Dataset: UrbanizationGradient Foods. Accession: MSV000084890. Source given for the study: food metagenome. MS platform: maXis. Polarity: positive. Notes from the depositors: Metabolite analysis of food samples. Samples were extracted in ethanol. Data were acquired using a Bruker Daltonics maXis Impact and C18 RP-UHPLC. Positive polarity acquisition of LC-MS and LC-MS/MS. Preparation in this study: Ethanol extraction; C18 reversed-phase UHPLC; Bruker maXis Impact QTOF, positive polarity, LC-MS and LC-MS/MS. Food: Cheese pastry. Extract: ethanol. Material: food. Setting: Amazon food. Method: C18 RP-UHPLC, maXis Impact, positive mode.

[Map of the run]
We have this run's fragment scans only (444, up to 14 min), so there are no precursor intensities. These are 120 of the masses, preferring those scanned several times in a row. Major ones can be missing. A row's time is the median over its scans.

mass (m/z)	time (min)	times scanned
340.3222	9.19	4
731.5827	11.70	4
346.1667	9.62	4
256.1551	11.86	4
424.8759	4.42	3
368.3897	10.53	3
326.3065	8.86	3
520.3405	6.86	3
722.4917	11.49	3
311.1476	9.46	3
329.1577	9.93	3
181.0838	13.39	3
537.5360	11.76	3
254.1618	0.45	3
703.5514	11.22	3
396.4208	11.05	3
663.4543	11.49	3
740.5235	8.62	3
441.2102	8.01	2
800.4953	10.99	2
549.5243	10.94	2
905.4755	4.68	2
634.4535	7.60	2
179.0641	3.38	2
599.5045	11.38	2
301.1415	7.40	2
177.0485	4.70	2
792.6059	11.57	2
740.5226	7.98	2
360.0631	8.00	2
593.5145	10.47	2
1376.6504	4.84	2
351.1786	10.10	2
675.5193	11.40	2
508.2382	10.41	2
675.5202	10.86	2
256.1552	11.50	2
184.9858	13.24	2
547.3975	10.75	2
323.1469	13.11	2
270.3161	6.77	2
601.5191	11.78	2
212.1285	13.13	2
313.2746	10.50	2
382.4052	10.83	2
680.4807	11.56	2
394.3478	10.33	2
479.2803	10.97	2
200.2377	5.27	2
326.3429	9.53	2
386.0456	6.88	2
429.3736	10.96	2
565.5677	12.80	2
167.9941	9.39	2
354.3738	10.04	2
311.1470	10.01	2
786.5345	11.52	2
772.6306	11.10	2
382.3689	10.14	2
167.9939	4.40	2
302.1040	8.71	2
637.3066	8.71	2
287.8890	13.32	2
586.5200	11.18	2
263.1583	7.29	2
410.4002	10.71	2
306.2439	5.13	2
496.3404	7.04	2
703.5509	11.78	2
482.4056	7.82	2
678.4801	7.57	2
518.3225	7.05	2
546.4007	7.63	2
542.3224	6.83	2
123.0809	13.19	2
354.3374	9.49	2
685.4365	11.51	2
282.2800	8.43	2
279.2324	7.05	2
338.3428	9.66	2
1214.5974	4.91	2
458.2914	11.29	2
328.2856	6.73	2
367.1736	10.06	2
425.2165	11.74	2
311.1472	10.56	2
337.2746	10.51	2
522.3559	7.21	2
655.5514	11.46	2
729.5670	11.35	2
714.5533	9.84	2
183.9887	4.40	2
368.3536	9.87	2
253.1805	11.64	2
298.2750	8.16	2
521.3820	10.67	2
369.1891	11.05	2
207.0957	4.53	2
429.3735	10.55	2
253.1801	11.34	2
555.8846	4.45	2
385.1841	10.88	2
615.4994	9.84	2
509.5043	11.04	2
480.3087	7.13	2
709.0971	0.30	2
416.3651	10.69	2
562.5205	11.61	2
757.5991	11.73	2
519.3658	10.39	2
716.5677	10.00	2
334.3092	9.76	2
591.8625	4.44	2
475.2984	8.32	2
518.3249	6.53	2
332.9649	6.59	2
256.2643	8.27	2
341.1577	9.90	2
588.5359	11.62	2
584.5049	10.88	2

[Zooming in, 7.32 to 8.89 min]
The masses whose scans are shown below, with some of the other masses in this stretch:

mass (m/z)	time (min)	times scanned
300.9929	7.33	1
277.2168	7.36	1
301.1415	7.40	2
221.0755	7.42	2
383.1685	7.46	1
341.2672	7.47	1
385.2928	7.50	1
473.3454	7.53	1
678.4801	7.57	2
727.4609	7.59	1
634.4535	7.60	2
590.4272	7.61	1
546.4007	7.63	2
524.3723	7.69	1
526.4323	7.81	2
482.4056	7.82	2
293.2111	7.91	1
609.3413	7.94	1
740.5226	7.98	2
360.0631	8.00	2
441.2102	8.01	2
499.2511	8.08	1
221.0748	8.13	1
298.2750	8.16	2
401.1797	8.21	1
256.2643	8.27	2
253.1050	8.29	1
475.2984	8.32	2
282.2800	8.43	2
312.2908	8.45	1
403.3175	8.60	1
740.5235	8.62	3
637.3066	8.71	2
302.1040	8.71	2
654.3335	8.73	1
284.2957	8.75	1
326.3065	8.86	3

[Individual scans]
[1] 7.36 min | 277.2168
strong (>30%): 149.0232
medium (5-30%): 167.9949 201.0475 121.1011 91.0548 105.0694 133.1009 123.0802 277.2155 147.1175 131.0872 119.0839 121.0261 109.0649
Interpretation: Best ion formula, uncertain: C18H29O2+. Some main peaks are unassigned, so the spectrum may be mixed.

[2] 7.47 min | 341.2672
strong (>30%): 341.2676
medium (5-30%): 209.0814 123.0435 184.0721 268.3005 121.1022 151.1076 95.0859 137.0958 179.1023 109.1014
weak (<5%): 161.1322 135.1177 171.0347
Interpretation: Fragments with one fitting formula: 135.1177 C10H15+, 121.1022 C9H13+, 109.1014 C8H13+, 95.0859 C7H11+. Formula: undetermined. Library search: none.

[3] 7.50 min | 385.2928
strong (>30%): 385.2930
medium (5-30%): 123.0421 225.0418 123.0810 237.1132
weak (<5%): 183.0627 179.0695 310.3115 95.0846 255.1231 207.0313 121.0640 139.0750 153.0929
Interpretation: Formula: undetermined. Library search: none.

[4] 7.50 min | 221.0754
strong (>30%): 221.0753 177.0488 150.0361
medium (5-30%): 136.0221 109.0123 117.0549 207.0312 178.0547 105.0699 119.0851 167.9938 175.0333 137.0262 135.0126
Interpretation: Best ion formula, uncertain: C11H13N2OS+. This spectrum alone may not be enough to confirm it. (p = 0.73).
Ranked candidates for C11H12N2OS [M+H]+: 2-(4-Morpholinyl)benzothiazole, c1ccc2sc(N3CCOCC3)nc2c1 0.35; other 0.65
Peaks: m/z 105.0699 C8H9+; m/z 119.0851 C9H11+; m/z 136.0221 C7H6NS+ (loss of C4H7NO); m/z 175.0333 C9H7N2S+ (loss of C2H6O); m/z 177.0488 C9H9N2S+ (loss of C2H4O); m/z 221.0753 C11H13N2OS+ precursor

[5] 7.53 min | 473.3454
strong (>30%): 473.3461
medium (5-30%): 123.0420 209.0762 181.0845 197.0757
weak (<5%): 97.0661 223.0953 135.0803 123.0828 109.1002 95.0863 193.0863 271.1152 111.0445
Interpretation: Fragments with one fitting formula: 111.0445 C6H7O2+, 95.0863 C7H11+. Formula: undetermined. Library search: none.

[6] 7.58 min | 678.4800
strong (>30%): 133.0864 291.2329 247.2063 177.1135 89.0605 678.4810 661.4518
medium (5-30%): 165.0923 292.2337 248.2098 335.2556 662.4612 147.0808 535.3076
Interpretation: Tentatively CCCCCCCCCc1ccc(OCCOCCOCCOCCOCCOCCOCCOCCOCCOCCO)cc1 or a related isomer (C35H64O11, [M+NH4]+). (p = 0.50).
Ranked candidates for C35H64O11 [M+NH4]+: CCCCCCCCCc1ccc(OCCOCCOCCOCCOCCOCCOCCOCCOCCOCCO)cc1 0.27; CCCCCCC(C)(C)c1ccc(OCCOCCOCCOCCOCCOCCOCCOCCOCCOCCO)cc1 0.16; CC(C)CC(C)CC(C)c1ccc(OCCOCCOCCOCCOCCOCCOCCOCCOCCOCCO)cc1 0.04; other 0.53
Peaks: m/z 89.0605 C4H9O2+; m/z 133.0864 C6H13O3+; m/z 147.0808 C10H11O+; m/z 165.0923 C10H13O2+; m/z 177.1135 C8H17O4+; m/z 247.2063 C17H27O+; m/z 291.2329 C19H31O2+; m/z 661.4518 C35H65O11+ (loss of NH3); m/z 678.4810 C35H68NO11+ precursor

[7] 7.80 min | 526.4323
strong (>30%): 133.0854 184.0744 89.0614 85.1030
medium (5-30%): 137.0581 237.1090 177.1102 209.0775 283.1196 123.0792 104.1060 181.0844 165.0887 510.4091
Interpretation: Formula: undetermined. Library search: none.

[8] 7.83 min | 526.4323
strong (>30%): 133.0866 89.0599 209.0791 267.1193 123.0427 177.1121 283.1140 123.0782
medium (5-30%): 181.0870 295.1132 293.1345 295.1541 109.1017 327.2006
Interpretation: Best ion formula, uncertain: C27H60NO8+.

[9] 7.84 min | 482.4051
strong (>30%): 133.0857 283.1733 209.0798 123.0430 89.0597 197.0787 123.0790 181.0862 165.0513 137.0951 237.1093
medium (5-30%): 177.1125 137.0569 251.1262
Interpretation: Best ion formula, uncertain: C25H56NO7+. This spectrum alone may not be enough to confirm it.

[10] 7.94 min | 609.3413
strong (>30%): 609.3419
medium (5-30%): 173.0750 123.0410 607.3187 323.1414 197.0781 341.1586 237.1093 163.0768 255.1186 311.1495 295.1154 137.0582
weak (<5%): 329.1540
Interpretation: Best ion formula, uncertain: C34H50NaO8+. (p = 0.55).
Peaks: m/z 137.0582 C6H10NaO2+; m/z 163.0768 C10H11O2+; m/z 197.0781 C8H14NaO4+; m/z 255.1186 C20H15+; m/z 295.1154 C13H20NaO6+; m/z 311.1495 C16H23O6+; m/z 329.1540 C23H21O2+; m/z 341.1586 C15H26NaO7+; m/z 609.3419 C34H50NaO8+ precursor

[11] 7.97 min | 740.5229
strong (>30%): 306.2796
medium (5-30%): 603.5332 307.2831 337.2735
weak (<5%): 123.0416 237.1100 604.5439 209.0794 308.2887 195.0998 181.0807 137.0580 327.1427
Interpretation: Likely formula C41H74NO8P ([M+H]+, ion C41H75NO8P+). (p = 0.90). Class: Glycerophospholipids. This scan alone may not settle the call.
Peaks: m/z 306.2796 C20H36NO+; m/z 337.2735 C21H37O3+

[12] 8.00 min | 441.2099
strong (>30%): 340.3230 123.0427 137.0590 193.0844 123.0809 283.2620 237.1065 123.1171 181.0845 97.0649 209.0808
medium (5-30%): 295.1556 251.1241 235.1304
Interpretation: Fragments with one fitting formula: 123.1171 C9H15+, 97.0649 C6H9O+. Formula: undetermined. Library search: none.

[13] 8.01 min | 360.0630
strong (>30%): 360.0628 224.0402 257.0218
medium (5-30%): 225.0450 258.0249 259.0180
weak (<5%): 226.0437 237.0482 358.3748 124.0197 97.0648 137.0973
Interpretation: Best ion formula, uncertain: C20H14N3S2+. (p = 0.58).
Peaks: m/z 224.0402 C13H8N2S+•; m/z 237.0482 C14H9N2S+; m/z 257.0218 C13H9N2S2+; m/z 360.0628 C20H14N3S2+ precursor

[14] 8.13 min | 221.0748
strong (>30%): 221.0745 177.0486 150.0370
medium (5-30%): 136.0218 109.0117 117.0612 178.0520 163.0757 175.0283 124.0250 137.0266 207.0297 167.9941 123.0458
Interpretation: C11H12N2OS, seen as [M+H]+. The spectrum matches 2-(4-Morpholinyl)benzothiazole, c12ccccc1nc(N1CCOCC1)s2 (MSI level 2). Isomers are not excluded.
Peaks: m/z 109.0117 C6H5S+; m/z 136.0218 C7H6NS+ from *c1nc2ccccc2s1; m/z 150.0370 C8H8NS+ (loss of C3H5NO); m/z 177.0486 C9H9N2S+ (loss of C2H4O); m/z 221.0745 C11H13N2OS+ precursor

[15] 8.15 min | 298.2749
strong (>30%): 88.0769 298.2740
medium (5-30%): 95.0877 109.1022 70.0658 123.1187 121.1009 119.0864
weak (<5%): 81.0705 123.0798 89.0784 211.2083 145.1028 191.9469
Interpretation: Fragments with one fitting formula: 109.1022 C8H13+, 70.0658 C4H8N+. Formula: undetermined. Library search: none.

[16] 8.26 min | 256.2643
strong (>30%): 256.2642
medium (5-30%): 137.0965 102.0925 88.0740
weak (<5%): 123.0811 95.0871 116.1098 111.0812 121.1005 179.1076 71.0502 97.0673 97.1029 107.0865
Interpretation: The ion is C16H34NO+. This scan alone may not settle the call.

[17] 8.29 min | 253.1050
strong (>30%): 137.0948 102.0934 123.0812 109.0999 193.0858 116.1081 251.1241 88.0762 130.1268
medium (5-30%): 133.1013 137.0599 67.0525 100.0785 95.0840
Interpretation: Best ion formula, uncertain: C11H18NaO5+. (p = 0.74).
Peaks: m/z 133.1013 C10H13+; m/z 137.0599 C8H9O2+; m/z 137.0948 C7H14NaO+; m/z 193.0858 C11H13O3+

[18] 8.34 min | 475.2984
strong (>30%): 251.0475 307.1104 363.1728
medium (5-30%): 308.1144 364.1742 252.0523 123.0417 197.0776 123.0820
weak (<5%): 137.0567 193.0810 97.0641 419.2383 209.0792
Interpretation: Likely formula C28H43O4P ([M+H]+, ion C28H44O4P+). (p = 0.87). Class: Organic phosphoric acids and derivatives.
Peaks: m/z 251.0475 C12H12O4P+; m/z 307.1104 C16H20O4P+; m/z 363.1728 C20H28O4P+

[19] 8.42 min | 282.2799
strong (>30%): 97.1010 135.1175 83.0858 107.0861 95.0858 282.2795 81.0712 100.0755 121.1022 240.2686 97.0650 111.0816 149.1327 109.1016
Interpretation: A weak lead: FA 18:1 amide, C18H35NO, [M+H]+. (p = 0.51).
Peaks: m/z 83.0858 C6H11+; m/z 95.0858 C7H11+; m/z 97.0650 C6H9O+; m/z 97.1010 C7H13+; m/z 100.0755 C5H10NO+; m/z 107.0861 C8H11+; m/z 109.1016 C8H13+; m/z 111.0816 C7H11O+; m/z 121.1022 C9H13+; m/z 135.1175 C10H15+; m/z 149.1327 C11H17+; m/z 240.2686 C16H34N+ (loss of C2H2O); m/z 282.2795 C18H36NO+ precursor

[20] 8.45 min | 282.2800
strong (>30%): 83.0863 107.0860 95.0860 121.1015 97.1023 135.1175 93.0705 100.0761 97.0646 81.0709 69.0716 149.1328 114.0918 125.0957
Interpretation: Likely formula C18H35NO ([M+H]+, ion C18H36NO+). (p = 0.87).
Peaks: m/z 81.0709 C6H9+; m/z 83.0863 C6H11+; m/z 93.0705 C7H9+; m/z 95.0860 C7H11+; m/z 97.0646 C6H9O+; m/z 97.1023 C7H13+; m/z 100.0761 C5H10NO+; m/z 107.0860 C8H11+; m/z 114.0918 C6H12NO+; m/z 121.1015 C9H13+; m/z 125.0957 C8H13O+; m/z 135.1175 C10H15+; m/z 149.1328 C11H17+

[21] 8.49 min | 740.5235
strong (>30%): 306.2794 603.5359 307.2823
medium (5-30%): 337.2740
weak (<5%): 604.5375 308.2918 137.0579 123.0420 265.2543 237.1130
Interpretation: The ion is C41H75NO8P+. (p = 0.98).
Peaks: m/z 306.2794 C20H36NO+; m/z 337.2740 C21H37O3+; m/z 603.5359 C39H71O4+

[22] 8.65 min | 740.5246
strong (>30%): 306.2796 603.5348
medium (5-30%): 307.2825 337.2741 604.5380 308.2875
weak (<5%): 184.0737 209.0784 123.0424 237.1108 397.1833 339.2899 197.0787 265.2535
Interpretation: The ion is C41H75NO8P+. (p = 0.98).
Peaks: m/z 306.2796 C20H36NO+; m/z 337.2741 C21H37O3+; m/z 603.5348 C39H71O4+

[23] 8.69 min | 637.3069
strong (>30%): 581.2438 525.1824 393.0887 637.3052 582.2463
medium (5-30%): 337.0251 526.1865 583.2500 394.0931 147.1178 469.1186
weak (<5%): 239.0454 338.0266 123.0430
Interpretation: Best ion formula, uncertain: C33H51O8P2+. (p = 0.58).
Ranked candidates for C33H50O8P2 [M+H]+: CC(C)(C)c1ccc(OP2(=O)OCC3(CO2)COP(=O)(Oc2ccc(C(C)(C)C)cc2C(C)(C)C)OC3)c(C(C)(C)C)c1 0.47; other 0.53
Peaks: m/z 147.1178 C11H15+; m/z 239.0454 C4H17O7P2+; m/z 337.0251 C11H15O8P2+; m/z 393.0887 C15H23O8P2+; m/z 469.1186 C21H27O8P2+; m/z 525.1824 C25H35O8P2+; m/z 581.2438 C29H43O8P2+ (loss of C4H8); m/z 637.3052 C33H51O8P2+ precursor

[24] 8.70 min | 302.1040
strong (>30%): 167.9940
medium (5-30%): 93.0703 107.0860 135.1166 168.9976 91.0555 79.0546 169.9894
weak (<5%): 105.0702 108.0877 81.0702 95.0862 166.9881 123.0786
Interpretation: Best ion formula, uncertain: C17H20NS2+. (p = 0.58).
Peaks: m/z 79.0546 C6H7+; m/z 93.0703 C7H9+; m/z 105.0702 C8H9+; m/z 107.0860 C8H11+; m/z 135.1166 C10H15+; m/z 167.9940 C7H6NS2+

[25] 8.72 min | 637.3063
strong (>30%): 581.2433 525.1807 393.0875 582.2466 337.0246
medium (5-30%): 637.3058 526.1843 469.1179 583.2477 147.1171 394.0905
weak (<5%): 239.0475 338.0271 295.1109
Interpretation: Best ion formula, uncertain: C33H51O8P2+. (p = 0.58).
Ranked candidates for C33H50O8P2 [M+H]+: CC(C)(C)c1ccc(OP2(=O)OCC3(CO2)COP(=O)(Oc2ccc(C(C)(C)C)cc2C(C)(C)C)OC3)c(C(C)(C)C)c1 0.47; other 0.53
Peaks: m/z 147.1171 C11H15+; m/z 239.0475 C11H12O4P+; m/z 337.0246 C11H15O8P2+; m/z 393.0875 C15H23O8P2+; m/z 469.1179 C21H27O8P2+; m/z 525.1807 C25H35O8P2+; m/z 581.2433 C29H43O8P2+ (loss of C4H8); m/z 637.3058 C33H51O8P2+ precursor

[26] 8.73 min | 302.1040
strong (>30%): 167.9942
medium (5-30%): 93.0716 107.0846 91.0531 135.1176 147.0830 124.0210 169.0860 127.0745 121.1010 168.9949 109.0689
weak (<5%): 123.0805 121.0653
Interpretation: Fragments with one fitting formula: 121.1010 C9H13+. Formula: undetermined. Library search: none.

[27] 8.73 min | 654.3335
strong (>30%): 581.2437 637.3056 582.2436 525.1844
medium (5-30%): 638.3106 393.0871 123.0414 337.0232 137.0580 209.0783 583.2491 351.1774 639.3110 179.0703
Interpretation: Best ion formula, uncertain: C33H54NO8P2+. This spectrum alone may not be enough to confirm it. (p = 0.69).
Ranked candidates for C33H50O8P2 [M+NH4]+: CC(C)(C)c1ccc(OP2(=O)OCC3(CO2)COP(=O)(Oc2ccc(C(C)(C)C)cc2C(C)(C)C)OC3)c(C(C)(C)C)c1 0.34; other 0.66
Peaks: m/z 179.0703 C10H11O3+; m/z 393.0871 C15H23O8P2+; m/z 581.2437 C29H43O8P2+ (loss of C4H11N); m/z 637.3056 C33H51O8P2+ (loss of NH3)

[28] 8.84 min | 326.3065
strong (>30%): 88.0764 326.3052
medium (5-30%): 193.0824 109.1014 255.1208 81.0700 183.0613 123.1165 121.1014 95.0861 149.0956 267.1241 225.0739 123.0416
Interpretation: Likely formula C20H39NO2 ([M+H]+, ion C20H40NO2+). (p = 0.75).
Peaks: m/z 81.0700 C6H9+; m/z 88.0764 C4H10NO+; m/z 95.0861 C7H11+; m/z 109.1014 C8H13+; m/z 121.1014 C9H13+; m/z 123.1165 C9H15+; m/z 149.0956 C10H13O+; m/z 326.3052 C20H40NO2+ precursor

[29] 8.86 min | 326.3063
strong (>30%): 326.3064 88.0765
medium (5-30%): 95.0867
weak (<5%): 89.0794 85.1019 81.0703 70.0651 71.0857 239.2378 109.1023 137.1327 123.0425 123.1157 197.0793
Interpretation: The ion is C20H40NO2+. (p = 1.00).
Ranked candidates for C20H39NO2 [M+H]+: 1-morpholin-4-ylhexadecan-1-one, CCCCCCCCCCCCCCCC(=O)N1CCOCC1 0.11; other 0.89
Peaks: m/z 85.1019 C6H13+; m/z 88.0765 C4H10NO+; m/z 95.0867 C7H11+; m/z 326.3064 C20H40NO2+ precursor

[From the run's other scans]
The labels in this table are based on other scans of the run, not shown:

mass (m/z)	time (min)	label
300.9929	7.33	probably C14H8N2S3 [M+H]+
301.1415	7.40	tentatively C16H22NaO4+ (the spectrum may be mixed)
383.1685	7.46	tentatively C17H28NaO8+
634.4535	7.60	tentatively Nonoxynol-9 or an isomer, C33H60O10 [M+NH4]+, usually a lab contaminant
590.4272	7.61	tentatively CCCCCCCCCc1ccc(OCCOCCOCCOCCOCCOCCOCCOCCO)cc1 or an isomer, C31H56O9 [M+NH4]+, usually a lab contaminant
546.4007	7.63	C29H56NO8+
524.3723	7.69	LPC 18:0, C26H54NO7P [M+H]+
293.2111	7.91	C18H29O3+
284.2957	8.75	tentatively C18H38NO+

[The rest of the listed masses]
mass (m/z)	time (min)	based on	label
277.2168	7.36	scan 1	tentatively C18H29O2+ (the spectrum may be mixed)
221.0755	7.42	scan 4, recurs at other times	tentatively C11H13N2OS+ (perhaps background, or a peak's tail)
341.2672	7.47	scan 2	not assigned
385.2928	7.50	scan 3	not assigned
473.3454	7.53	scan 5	not assigned
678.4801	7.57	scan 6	tentatively CCCCCCCCCc1ccc(OCCOCCOCCOCCOCCOCCOCCOCCOCCOCCO)cc1 or an isomer, C35H64O11 [M+NH4]+, usually a lab contaminant
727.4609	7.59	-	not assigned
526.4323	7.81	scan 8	tentatively C27H60NO8+
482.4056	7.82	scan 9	tentatively C25H56NO7+
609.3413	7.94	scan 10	tentatively C34H50NaO8+
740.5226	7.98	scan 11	probably C41H74NO8P [M+H]+
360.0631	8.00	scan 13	tentatively C20H14N3S2+
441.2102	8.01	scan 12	not assigned
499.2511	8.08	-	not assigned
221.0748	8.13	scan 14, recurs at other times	putatively 2-(4-Morpholinyl)benzothiazole, C11H12N2OS [M+H]+, usually a lab contaminant (perhaps background, or a peak's tail)
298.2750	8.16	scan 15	not assigned
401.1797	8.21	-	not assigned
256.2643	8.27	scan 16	probably C16H34NO+
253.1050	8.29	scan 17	tentatively C11H18NaO5+
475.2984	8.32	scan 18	probably C28H43O4P [M+H]+
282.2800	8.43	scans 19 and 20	tentatively FA 18:1 amide, C18H35NO [M+H]+, usually a lab contaminant
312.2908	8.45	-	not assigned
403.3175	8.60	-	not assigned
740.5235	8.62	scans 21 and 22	C41H75NO8P+
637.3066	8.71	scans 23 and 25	tentatively C33H51O8P2+
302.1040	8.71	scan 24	tentatively C17H20NS2+
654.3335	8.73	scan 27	tentatively C33H54NO8P2+
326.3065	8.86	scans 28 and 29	probably C20H39NO2 [M+H]+